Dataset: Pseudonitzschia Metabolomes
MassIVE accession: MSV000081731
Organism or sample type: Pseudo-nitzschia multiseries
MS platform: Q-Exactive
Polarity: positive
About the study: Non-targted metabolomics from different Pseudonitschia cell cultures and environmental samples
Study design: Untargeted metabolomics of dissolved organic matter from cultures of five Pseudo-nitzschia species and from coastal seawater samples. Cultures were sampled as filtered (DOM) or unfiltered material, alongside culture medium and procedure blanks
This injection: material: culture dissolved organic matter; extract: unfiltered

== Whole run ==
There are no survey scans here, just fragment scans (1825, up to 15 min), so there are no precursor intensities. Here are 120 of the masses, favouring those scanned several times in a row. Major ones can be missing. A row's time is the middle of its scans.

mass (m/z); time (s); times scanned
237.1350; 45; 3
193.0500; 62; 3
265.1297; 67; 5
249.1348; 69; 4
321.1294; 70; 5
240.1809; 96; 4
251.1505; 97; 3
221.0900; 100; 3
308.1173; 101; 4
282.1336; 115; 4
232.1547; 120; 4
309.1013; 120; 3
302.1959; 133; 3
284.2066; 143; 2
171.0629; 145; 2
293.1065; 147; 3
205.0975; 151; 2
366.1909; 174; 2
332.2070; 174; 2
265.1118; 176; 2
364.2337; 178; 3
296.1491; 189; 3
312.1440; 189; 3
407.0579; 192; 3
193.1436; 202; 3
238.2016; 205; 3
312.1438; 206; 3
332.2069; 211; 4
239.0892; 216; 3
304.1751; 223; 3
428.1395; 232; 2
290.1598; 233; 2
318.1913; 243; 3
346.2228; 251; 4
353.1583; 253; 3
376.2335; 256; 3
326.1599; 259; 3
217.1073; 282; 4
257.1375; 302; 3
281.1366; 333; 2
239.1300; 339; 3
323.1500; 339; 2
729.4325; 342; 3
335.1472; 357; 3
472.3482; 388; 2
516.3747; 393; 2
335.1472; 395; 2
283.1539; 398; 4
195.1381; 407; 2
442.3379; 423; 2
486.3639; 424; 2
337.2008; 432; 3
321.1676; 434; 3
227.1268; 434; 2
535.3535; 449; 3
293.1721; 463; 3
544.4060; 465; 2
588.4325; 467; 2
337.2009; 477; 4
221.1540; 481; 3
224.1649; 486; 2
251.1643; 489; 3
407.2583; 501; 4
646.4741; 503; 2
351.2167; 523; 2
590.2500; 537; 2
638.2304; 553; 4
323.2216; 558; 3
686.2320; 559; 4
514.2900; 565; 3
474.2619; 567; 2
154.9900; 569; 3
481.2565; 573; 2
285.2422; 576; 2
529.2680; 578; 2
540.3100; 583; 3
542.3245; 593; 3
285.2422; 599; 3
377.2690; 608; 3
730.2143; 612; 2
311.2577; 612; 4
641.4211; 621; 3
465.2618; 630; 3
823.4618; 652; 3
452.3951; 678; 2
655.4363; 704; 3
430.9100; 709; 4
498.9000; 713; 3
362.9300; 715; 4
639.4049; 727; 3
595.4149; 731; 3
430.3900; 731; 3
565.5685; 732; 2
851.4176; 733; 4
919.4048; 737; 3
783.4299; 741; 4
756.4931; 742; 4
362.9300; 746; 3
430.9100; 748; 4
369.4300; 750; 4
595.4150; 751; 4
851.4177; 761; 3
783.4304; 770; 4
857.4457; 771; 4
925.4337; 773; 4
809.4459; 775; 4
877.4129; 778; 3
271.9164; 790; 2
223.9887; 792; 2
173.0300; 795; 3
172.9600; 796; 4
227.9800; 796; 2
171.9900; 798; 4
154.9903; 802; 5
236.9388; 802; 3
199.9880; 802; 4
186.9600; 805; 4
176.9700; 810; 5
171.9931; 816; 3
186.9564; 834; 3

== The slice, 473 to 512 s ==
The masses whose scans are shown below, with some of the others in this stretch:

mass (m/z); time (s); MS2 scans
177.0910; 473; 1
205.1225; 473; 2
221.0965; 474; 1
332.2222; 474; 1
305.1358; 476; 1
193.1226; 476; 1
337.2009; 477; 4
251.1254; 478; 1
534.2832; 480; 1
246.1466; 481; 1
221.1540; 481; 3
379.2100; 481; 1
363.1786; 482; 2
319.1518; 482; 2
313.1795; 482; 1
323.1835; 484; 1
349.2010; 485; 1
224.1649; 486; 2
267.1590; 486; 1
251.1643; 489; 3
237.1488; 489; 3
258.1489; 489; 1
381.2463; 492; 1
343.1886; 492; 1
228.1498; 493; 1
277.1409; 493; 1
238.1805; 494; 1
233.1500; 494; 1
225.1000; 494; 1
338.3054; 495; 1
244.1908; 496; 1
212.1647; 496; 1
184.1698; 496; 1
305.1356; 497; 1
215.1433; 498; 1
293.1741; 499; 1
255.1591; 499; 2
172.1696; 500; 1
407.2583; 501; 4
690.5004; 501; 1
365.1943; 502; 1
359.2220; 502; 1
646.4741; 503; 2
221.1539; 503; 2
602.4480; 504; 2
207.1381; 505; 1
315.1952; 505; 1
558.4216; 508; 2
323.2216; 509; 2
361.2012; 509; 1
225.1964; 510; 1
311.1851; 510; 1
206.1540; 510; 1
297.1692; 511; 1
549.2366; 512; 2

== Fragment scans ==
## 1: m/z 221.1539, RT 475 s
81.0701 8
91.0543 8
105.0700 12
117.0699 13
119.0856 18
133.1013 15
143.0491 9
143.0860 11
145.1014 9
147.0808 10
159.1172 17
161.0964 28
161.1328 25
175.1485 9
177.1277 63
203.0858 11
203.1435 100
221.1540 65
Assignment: The ion is C14H21O2+.
Fragment ions: m/z 81.0701 C6H9+; m/z 91.0543 C7H7+; m/z 105.0700 C8H9+; m/z 117.0699 C9H9+; m/z 119.0856 C9H11+; m/z 133.1013 C10H13+; m/z 143.0860 C11H11+; m/z 145.1014 C11H13+; m/z 147.0808 C10H11O+; m/z 159.1172 C12H15+; m/z 161.0964 C11H13O+; m/z 161.1328 C12H17+; m/z 175.1485 C13H19+; m/z 177.1277 C12H17O+; m/z 203.1435 C14H19O+; m/z 221.1540 precursor

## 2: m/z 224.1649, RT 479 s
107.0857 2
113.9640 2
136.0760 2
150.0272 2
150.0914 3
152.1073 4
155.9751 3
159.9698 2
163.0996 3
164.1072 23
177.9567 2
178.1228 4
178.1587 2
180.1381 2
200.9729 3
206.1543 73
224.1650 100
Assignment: Likely formula C13H21NO2 ([M+H]+, ion C13H22NO2+).
Fragment ions: m/z 150.0914 C9H12NO+; m/z 152.1073 C9H14NO+; m/z 164.1072 C10H14NO+; m/z 178.1228 C11H16NO+; m/z 206.1543 C13H20NO+; m/z 224.1650 precursor

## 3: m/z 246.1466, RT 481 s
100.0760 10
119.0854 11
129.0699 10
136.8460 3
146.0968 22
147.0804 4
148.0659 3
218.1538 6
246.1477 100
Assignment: Likely formula C13H21NO2 ([M+Na]+, ion C13H21NNaO2+). Another ion of the same compound would help confirm this.
Fragment ions: m/z 100.0760 C5H10NO+; m/z 119.0854 C9H11+; m/z 129.0699 C10H9+; m/z 146.0968 C10H12N+; m/z 147.0804 C10H11O+; m/z 246.1477 precursor

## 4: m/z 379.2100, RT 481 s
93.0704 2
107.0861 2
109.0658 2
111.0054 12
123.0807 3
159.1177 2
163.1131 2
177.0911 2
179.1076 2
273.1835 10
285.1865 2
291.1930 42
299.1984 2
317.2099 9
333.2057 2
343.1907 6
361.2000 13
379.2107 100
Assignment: Likely formula C19H32O6 ([M+Na]+, ion C19H32NaO6+).
Fragment ions: m/z 93.0704 C7H9+; m/z 107.0861 C8H11+; m/z 109.0658 C7H9O+; m/z 111.0054 C3H4NaO3+; m/z 123.0807 C8H11O+; m/z 159.1177 C12H15+; m/z 177.0911 C11H13O2+; m/z 179.1076 C11H15O2+; m/z 273.1835 C16H26NaO2+; m/z 285.1865 C19H25O2+; m/z 291.1930 C16H28NaO3+; m/z 299.1984 C18H28NaO2+; m/z 317.2099 C18H30NaO3+; m/z 361.2000 C19H30NaO5+; m/z 379.2107 precursor

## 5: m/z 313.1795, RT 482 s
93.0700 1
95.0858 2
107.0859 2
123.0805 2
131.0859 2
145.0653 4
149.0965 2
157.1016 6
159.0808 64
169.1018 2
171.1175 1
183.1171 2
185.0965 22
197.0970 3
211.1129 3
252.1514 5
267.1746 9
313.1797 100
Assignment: The ion is C20H25O3+.
Fragment ions: m/z 145.0653 C10H9O+; m/z 157.1016 C12H13+; m/z 159.0808 C11H11O+; m/z 185.0965 C13H13O+; m/z 197.0970 C14H13O+; m/z 211.1129 C15H15O+; m/z 267.1746 C19H23O+; m/z 313.1797 precursor

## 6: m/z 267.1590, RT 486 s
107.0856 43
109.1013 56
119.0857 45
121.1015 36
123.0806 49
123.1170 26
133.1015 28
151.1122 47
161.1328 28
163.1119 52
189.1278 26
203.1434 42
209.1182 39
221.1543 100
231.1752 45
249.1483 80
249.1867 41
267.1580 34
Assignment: The ion is C15H23O4+.
Structure candidates, most likely first: Dihydroartemisinin, CC1CCC2C(C)C(O)OC3OC4(C)CCC1C32OO4 as [M+H-H2O]+ (0.10); CC1=COC2OC3(C)CCC4C(C)CCC1C24OO3 as [M+H]+ (0.06); Deoxyartemisinin, CC1CCC2C(C)C(=O)OC3OC4(C)CCC1C32O4 as [M+H]+ (0.05); other (0.79)
Fragment ions: m/z 107.0856 C8H11+; m/z 109.1013 C8H13+; m/z 119.0857 C9H11+; m/z 121.1015 C9H13+; m/z 123.0806 C8H11O+; m/z 123.1170 C9H15+; m/z 133.1015 C10H13+; m/z 151.1122 C10H15O+; m/z 161.1328 C12H17+; m/z 163.1119 C11H15O+; m/z 189.1278 C13H17O+; m/z 203.1434 C14H19O+; m/z 209.1182 C12H17O3+; m/z 221.1543 C14H21O2+; m/z 249.1483 C15H21O3+; m/z 267.1580 precursor

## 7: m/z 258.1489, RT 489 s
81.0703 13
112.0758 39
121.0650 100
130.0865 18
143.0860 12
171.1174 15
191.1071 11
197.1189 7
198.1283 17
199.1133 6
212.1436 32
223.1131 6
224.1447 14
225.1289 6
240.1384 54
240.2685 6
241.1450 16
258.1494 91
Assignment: The ion is C16H20NO2+.
Fragment ions: m/z 81.0703 C6H9+; m/z 112.0758 C6H10NO+; m/z 121.0650 C8H9O+; m/z 130.0865 C6H12NO2+; m/z 143.0860 C11H11+; m/z 171.1174 C13H15+; m/z 191.1071 C12H15O2+; m/z 198.1283 C14H16N+; m/z 212.1436 C15H18N+; m/z 223.1131 C16H15O+; m/z 240.1384 C16H18NO+; m/z 258.1494 precursor

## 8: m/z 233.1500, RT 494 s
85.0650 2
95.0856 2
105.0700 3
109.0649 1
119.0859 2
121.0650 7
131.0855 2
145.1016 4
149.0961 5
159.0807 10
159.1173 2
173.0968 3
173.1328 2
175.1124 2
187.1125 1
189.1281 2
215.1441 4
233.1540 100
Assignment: Small ions: 109.0649 C7H9O+, 95.0856 C7H11+, 85.0650 C5H9O+. Formula: undetermined. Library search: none.

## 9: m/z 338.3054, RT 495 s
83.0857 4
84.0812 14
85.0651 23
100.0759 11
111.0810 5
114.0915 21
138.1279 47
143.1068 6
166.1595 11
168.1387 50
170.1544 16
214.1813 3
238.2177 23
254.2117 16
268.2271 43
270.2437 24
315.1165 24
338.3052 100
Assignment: The ion is C21H40NO2+.
Fragment ions: m/z 83.0857 C6H11+; m/z 84.0812 C5H10N+; m/z 85.0651 C5H9O+; m/z 100.0759 C5H10NO+; m/z 111.0810 C7H11O+; m/z 114.0915 C6H12NO+; m/z 138.1279 C9H16N+; m/z 143.1068 C8H15O2+; m/z 166.1595 C11H20N+; m/z 168.1387 C10H18NO+; m/z 170.1544 C10H20NO+; m/z 214.1813 C12H24NO2+; m/z 238.2177 C15H28NO+; m/z 254.2117 C15H28NO2+; m/z 268.2271 C16H30NO2+; m/z 270.2437 C16H32NO2+; m/z 338.3052 precursor

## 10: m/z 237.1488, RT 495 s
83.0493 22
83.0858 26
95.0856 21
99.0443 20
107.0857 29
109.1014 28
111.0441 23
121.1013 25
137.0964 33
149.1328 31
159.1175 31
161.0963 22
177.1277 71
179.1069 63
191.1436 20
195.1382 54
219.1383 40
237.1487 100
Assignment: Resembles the [M+H-2H2O]+ spectrum of Dihydroartemisinin (CC1CCC2C(C)C(O)OC3OC4(C)CCC1C32OO4, m/z 249.1485); the precursor differs by -C. Ion formula C14H21O3+. The link is tentative.
Fragment ions: m/z 83.0493 C5H7O+; m/z 83.0858 C6H11+; m/z 95.0856 C7H11+; m/z 107.0857 C8H11+; m/z 109.1014 C8H13+; m/z 121.1013 C9H13+; m/z 137.0964 C9H13O+; m/z 149.1328 C11H17+; m/z 159.1175 C12H15+; m/z 161.0963 C11H13O+; m/z 177.1277 C12H17O+; m/z 179.1069 C11H15O2+; m/z 191.1436 C13H19O+; m/z 219.1383 C14H19O2+; m/z 237.1487 precursor

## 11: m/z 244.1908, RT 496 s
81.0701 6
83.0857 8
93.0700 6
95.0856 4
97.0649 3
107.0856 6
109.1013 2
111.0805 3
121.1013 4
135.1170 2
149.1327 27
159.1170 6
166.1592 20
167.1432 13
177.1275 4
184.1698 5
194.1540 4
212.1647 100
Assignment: Likely formula C13H25NO3 ([M+H]+, ion C13H26NO3+).
Fragment ions: m/z 81.0701 C6H9+; m/z 83.0857 C6H11+; m/z 93.0700 C7H9+; m/z 107.0856 C8H11+; m/z 121.1013 C9H13+; m/z 149.1327 C11H17+; m/z 159.1170 C12H15+; m/z 166.1592 C11H20N+; m/z 167.1432 C11H19O+; m/z 177.1275 C12H17O+; m/z 184.1698 C11H22NO+; m/z 194.1540 C12H20NO+; m/z 212.1647 C12H22NO2+

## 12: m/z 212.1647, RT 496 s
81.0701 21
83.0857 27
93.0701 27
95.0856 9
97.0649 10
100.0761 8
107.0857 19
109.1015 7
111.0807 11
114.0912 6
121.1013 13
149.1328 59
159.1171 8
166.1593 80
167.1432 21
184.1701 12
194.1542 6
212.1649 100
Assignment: The ion is C12H22NO2+.
Fragment ions: m/z 81.0701 C6H9+; m/z 83.0857 C6H11+; m/z 93.0701 C7H9+; m/z 95.0856 C7H11+; m/z 97.0649 C6H9O+; m/z 100.0761 C5H10NO+; m/z 107.0857 C8H11+; m/z 109.1015 C8H13+; m/z 111.0807 C7H11O+; m/z 114.0912 C6H12NO+; m/z 121.1013 C9H13+; m/z 149.1328 C11H17+; m/z 159.1171 C12H15+; m/z 166.1593 C11H20N+; m/z 167.1432 C11H19O+; m/z 184.1701 C11H22NO+; m/z 194.1542 C12H20NO+; m/z 212.1649 precursor

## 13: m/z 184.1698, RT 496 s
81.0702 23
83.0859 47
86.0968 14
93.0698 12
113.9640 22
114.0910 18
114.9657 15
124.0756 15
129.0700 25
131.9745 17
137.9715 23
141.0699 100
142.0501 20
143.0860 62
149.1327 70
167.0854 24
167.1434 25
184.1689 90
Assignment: The ion is C11H22NO+.

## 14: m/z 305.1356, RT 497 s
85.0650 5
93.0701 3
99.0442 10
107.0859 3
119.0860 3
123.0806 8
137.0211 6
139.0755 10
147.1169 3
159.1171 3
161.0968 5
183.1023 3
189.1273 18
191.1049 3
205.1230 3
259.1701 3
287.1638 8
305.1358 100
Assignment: Tentative composition C15H22NaO5+. Another ion of the same compound would help confirm this.
Fragment ions: m/z 85.0650 C5H9O+; m/z 93.0701 C7H9+; m/z 99.0442 C5H7O2+; m/z 107.0859 C8H11+; m/z 119.0860 C9H11+; m/z 123.0806 C8H11O+; m/z 137.0211 C5H6NaO3+; m/z 139.0755 C8H11O2+; m/z 147.1169 C11H15+; m/z 159.1171 C12H15+; m/z 161.0968 C11H13O+; m/z 183.1023 C10H15O3+; m/z 189.1273 C13H17O+; m/z 191.1049 C10H16NaO2+; m/z 205.1230 C13H17O2+; m/z 305.1358 precursor

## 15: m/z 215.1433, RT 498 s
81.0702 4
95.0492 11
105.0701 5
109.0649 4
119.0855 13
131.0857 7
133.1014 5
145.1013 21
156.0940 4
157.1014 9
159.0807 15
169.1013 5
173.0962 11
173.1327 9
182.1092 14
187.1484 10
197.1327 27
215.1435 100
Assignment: The ion is C15H19O+. Class: Prenol lipids.
Fragment ions: m/z 81.0702 C6H9+; m/z 95.0492 C6H7O+; m/z 105.0701 C8H9+; m/z 109.0649 C7H9O+; m/z 119.0855 C9H11+; m/z 131.0857 C10H11+; m/z 133.1014 C10H13+; m/z 145.1013 C11H13+; m/z 156.0940 C12H12+•; m/z 157.1014 C12H13+; m/z 159.0807 C11H11O+; m/z 169.1013 C13H13+; m/z 173.0962 C12H13O+; m/z 173.1327 C13H17+; m/z 182.1092 C14H14+•; m/z 187.1484 C14H19+; m/z 197.1327 C15H17+; m/z 215.1435 precursor

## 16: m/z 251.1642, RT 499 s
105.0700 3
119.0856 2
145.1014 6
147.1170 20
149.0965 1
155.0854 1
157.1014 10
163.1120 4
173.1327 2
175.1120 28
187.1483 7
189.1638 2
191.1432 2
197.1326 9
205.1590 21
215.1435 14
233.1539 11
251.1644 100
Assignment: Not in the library, but it fragments like parthenolide (C=C1C(=O)OC2C1CCC(C)=CCCC1(C)OC21) offset by +2.0157 = +H2. Ion C15H23O3+, neutral C15H22O3. The link is tentative.
Fragment ions: m/z 105.0700 C8H9+; m/z 119.0856 C9H11+; m/z 145.1014 C11H13+; m/z 147.1170 C11H15+; m/z 149.0965 C10H13O+; m/z 157.1014 C12H13+; m/z 163.1120 C11H15O+; m/z 173.1327 C13H17+; m/z 175.1120 C12H15O+; m/z 187.1483 C14H19+; m/z 189.1638 C14H21+; m/z 191.1432 C13H19O+; m/z 197.1326 C15H17+; m/z 205.1590 C14H21O+; m/z 215.1435 C15H19O+; m/z 233.1539 C15H21O2+; m/z 251.1644 precursor

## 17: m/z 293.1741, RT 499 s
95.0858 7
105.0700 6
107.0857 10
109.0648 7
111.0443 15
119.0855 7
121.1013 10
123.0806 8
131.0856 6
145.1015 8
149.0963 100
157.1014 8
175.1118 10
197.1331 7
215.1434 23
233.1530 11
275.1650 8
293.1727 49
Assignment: The ion is C17H25O4+.
Fragment ions: m/z 95.0858 C7H11+; m/z 105.0700 C8H9+; m/z 107.0857 C8H11+; m/z 109.0648 C7H9O+; m/z 111.0443 C6H7O2+; m/z 119.0855 C9H11+; m/z 121.1013 C9H13+; m/z 123.0806 C8H11O+; m/z 131.0856 C10H11+; m/z 145.1015 C11H13+; m/z 149.0963 C10H13O+; m/z 157.1014 C12H13+; m/z 175.1118 C12H15O+; m/z 197.1331 C15H17+; m/z 215.1434 C15H19O+; m/z 233.1530 C15H21O2+; m/z 275.1650 C17H23O3+; m/z 293.1727 precursor

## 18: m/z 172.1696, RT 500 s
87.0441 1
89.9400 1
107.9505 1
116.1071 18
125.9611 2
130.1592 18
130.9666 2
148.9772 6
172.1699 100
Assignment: [M+H]+ of C10H21NO; best candidate, uncertain: N,N-Dibutylacetamide, CCCCN(CCCC)C(C)=O.
Structure candidates for C10H21NO [M+H]+, most likely first: N,N-Dibutylacetamide, CCCCN(CCCC)C(C)=O (0.65); other (0.35)
Fragment ions: m/z 116.1071 C6H14NO+; m/z 130.1592 C8H20N+; m/z 172.1699 precursor

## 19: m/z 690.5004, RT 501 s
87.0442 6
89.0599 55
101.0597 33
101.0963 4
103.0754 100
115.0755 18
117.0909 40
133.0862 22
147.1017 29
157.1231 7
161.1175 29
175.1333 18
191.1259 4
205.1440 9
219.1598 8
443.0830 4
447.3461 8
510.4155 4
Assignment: Likely formula C33H68O13 ([M+NH4]+, ion C33H72NO13+).
Fragment ions: m/z 87.0442 C4H7O2+; m/z 89.0599 C4H9O2+; m/z 101.0597 C5H9O2+; m/z 101.0963 C6H13O+; m/z 103.0754 C5H11O2+; m/z 115.0755 C6H11O2+; m/z 117.0909 C6H13O2+; m/z 133.0862 C6H13O3+; m/z 147.1017 C7H15O3+; m/z 157.1231 C9H17O2+; m/z 161.1175 C8H17O3+; m/z 175.1333 C9H19O3+; m/z 205.1440 C10H21O4+; m/z 219.1598 C11H23O4+; m/z 510.4155 C30H56NO5+

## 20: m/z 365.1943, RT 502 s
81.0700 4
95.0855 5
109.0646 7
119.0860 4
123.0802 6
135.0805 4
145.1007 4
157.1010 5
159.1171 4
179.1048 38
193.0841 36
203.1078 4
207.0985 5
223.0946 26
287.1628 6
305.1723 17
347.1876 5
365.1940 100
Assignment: Likely formula C18H30O6 ([M+Na]+, ion C18H30NaO6+).
Fragment ions: m/z 81.0700 C6H9+; m/z 95.0855 C7H11+; m/z 109.0646 C7H9O+; m/z 119.0860 C9H11+; m/z 123.0802 C8H11O+; m/z 135.0805 C9H11O+; m/z 145.1007 C11H13+; m/z 157.1010 C12H13+; m/z 159.1171 C12H15+; m/z 179.1048 C9H16NaO2+; m/z 193.0841 C9H14NaO3+; m/z 223.0946 C10H16NaO4+; m/z 287.1628 C16H24NaO3+; m/z 305.1723 C16H26NaO4+; m/z 365.1940 precursor

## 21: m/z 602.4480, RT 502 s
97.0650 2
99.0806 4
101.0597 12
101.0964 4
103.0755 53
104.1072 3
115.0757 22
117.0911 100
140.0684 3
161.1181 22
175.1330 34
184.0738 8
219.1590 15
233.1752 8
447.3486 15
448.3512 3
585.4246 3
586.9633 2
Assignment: Likely formula C29H60O11 ([M+NH4]+, ion C29H64NO11+).
Fragment ions: m/z 101.0597 C5H9O2+; m/z 103.0755 C5H11O2+; m/z 115.0757 C6H11O2+; m/z 117.0911 C6H13O2+; m/z 161.1181 C8H17O3+; m/z 175.1330 C9H19O3+; m/z 219.1590 C11H23O4+; m/z 233.1752 C12H25O4+

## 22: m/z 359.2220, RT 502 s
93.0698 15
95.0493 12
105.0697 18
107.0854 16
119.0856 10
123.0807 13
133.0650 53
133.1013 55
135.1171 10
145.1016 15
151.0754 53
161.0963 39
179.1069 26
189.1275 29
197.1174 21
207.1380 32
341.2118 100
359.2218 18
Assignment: The ion is C22H31O4+.
Fragment ions: m/z 93.0698 C7H9+; m/z 95.0493 C6H7O+; m/z 105.0697 C8H9+; m/z 107.0854 C8H11+; m/z 119.0856 C9H11+; m/z 123.0807 C8H11O+; m/z 133.0650 C9H9O+; m/z 133.1013 C10H13+; m/z 135.1171 C10H15+; m/z 145.1016 C11H13+; m/z 151.0754 C9H11O2+; m/z 161.0963 C11H13O+; m/z 179.1069 C11H15O2+; m/z 189.1275 C13H17O+; m/z 197.1174 C11H17O3+; m/z 207.1380 C13H19O2+; m/z 341.2118 C22H29O3+; m/z 359.2218 precursor

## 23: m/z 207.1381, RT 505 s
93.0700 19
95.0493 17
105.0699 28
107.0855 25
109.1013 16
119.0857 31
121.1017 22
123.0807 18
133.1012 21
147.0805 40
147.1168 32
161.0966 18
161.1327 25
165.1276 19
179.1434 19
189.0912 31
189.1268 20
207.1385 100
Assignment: The ion is C13H19O2+.
Fragment ions: m/z 93.0700 C7H9+; m/z 95.0493 C6H7O+; m/z 105.0699 C8H9+; m/z 107.0855 C8H11+; m/z 109.1013 C8H13+; m/z 119.0857 C9H11+; m/z 121.1017 C9H13+; m/z 123.0807 C8H11O+; m/z 133.1012 C10H13+; m/z 147.0805 C10H11O+; m/z 147.1168 C11H15+; m/z 161.0966 C11H13O+; m/z 161.1327 C12H17+; m/z 165.1276 C11H17O+; m/z 179.1434 C12H19O+; m/z 189.1268 C13H17O+; m/z 207.1385 precursor

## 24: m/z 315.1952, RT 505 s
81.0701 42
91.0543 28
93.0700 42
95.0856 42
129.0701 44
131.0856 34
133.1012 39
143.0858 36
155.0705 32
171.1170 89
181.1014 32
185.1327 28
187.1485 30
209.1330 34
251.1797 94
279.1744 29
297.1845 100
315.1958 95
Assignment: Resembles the [M+H-H2O]+ spectrum of Gitoxigenin (CC12CCC(O)CC1CCC1C2CCC2(C)C(C3=CC(=O)OC3)C(O)CC12O, m/z 373.2373); the precursor differs by -C3H6O. That gives C20H27O3+. The formula is firmer than the structure.
Fragment ions: m/z 81.0701 C6H9+; m/z 91.0543 C7H7+; m/z 93.0700 C7H9+; m/z 95.0856 C7H11+; m/z 129.0701 C10H9+; m/z 131.0856 C10H11+; m/z 133.1012 C10H13+; m/z 143.0858 C11H11+; m/z 171.1170 C13H15+; m/z 181.1014 C14H13+; m/z 185.1327 C14H17+; m/z 209.1330 C16H17+; m/z 251.1797 C19H23+; m/z 279.1744 C20H23O+; m/z 297.1845 C20H25O2+; m/z 315.1958 precursor

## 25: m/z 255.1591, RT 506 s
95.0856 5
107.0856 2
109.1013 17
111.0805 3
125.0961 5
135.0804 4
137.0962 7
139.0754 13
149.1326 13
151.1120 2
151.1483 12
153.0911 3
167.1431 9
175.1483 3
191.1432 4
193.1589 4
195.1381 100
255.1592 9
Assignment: The ion is C14H23O4+.
Fragment ions: m/z 95.0856 C7H11+; m/z 109.1013 C8H13+; m/z 125.0961 C8H13O+; m/z 137.0962 C9H13O+; m/z 139.0754 C8H11O2+; m/z 149.1326 C11H17+; m/z 151.1483 C11H19+; m/z 167.1431 C11H19O+; m/z 191.1432 C13H19O+; m/z 195.1381 C12H19O2+; m/z 255.1592 precursor

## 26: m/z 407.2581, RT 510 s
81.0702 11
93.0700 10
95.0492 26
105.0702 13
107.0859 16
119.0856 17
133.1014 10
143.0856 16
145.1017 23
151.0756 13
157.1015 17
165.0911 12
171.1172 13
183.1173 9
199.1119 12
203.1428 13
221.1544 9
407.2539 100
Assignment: Tentative formulas, best first: C27H35O3+, score 0.87. Under C27H35O3+: fragments: 221.1544 C14H21O2+, 203.1428 C14H19O+, 199.1119 C14H15O+, 183.1173 C14H15+, 171.1172 C13H15+, 165.0911 C10H13O2+, 157.1015 C12H13+, 151.0756 C9H11O2+, 145.1017 C11H13+, 143.0856 C11H11+, 133.1014 C10H13+, 119.0856 C9H11+, 107.0859 C8H11+, 105.0702 C8H9+, 95.0492 C6H7O+, 93.0700 C7H9+, 81.0702 C6H9+. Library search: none. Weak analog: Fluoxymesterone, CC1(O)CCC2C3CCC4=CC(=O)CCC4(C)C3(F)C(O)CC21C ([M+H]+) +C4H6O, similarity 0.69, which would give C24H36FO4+.

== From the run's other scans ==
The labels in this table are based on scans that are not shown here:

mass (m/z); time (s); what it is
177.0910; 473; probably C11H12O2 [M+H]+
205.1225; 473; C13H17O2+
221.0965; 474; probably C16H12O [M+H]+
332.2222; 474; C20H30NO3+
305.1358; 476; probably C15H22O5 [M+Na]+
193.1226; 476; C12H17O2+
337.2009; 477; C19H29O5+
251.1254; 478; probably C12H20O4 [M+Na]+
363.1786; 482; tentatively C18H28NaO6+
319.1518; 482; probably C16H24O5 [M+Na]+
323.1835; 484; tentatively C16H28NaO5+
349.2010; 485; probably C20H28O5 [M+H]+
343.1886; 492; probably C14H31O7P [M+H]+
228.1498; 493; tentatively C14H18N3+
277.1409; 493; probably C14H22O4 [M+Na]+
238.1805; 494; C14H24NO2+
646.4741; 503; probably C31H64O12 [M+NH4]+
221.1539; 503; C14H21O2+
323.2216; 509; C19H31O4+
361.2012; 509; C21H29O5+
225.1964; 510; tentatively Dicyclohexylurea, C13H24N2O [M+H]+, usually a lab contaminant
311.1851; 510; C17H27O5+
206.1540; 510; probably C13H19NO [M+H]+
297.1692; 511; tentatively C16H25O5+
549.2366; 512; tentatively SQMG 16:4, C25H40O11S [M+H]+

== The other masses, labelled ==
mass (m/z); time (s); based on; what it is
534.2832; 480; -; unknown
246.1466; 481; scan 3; probably C13H21NO2 [M+Na]+
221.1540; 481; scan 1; C14H21O2+
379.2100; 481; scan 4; probably C19H32O6 [M+Na]+
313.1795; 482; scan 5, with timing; probably [M+H-2H2O]+ of the molecule that gives 349.2010 (C20H28O5)
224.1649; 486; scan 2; probably C13H21NO2 [M+H]+
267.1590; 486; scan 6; C15H23O4+
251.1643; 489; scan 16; C15H23O3+
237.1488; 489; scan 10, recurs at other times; C14H21O3+ (perhaps background, or a peak's tail)
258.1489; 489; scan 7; C16H20NO2+
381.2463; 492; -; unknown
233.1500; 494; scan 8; unknown
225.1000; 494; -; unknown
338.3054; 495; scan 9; C21H40NO2+
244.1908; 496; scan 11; probably C13H25NO3 [M+H]+
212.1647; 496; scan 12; C12H22NO2+
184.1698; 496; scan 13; probably C11H22NO+
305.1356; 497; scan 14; tentatively C15H22NaO5+
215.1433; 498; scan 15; C15H19O+
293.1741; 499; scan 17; C17H25O4+
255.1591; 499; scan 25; C14H23O4+
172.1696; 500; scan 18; tentatively N,N-Dibutylacetamide, C10H21NO [M+H]+, usually a lab contaminant
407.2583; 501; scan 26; unknown
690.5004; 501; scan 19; probably C33H68O13 [M+NH4]+
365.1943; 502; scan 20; probably C18H30O6 [M+Na]+
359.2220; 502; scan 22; C22H31O4+
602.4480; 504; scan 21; probably C29H60O11 [M+NH4]+
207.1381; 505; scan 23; C13H19O2+
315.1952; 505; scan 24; C20H27O3+
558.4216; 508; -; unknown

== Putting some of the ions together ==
- At 485 s, 2 masses probably come from one molecule, C20H28O5: 349.2010 [M+H]+ and 313.1795 [M+H-2H2O]+.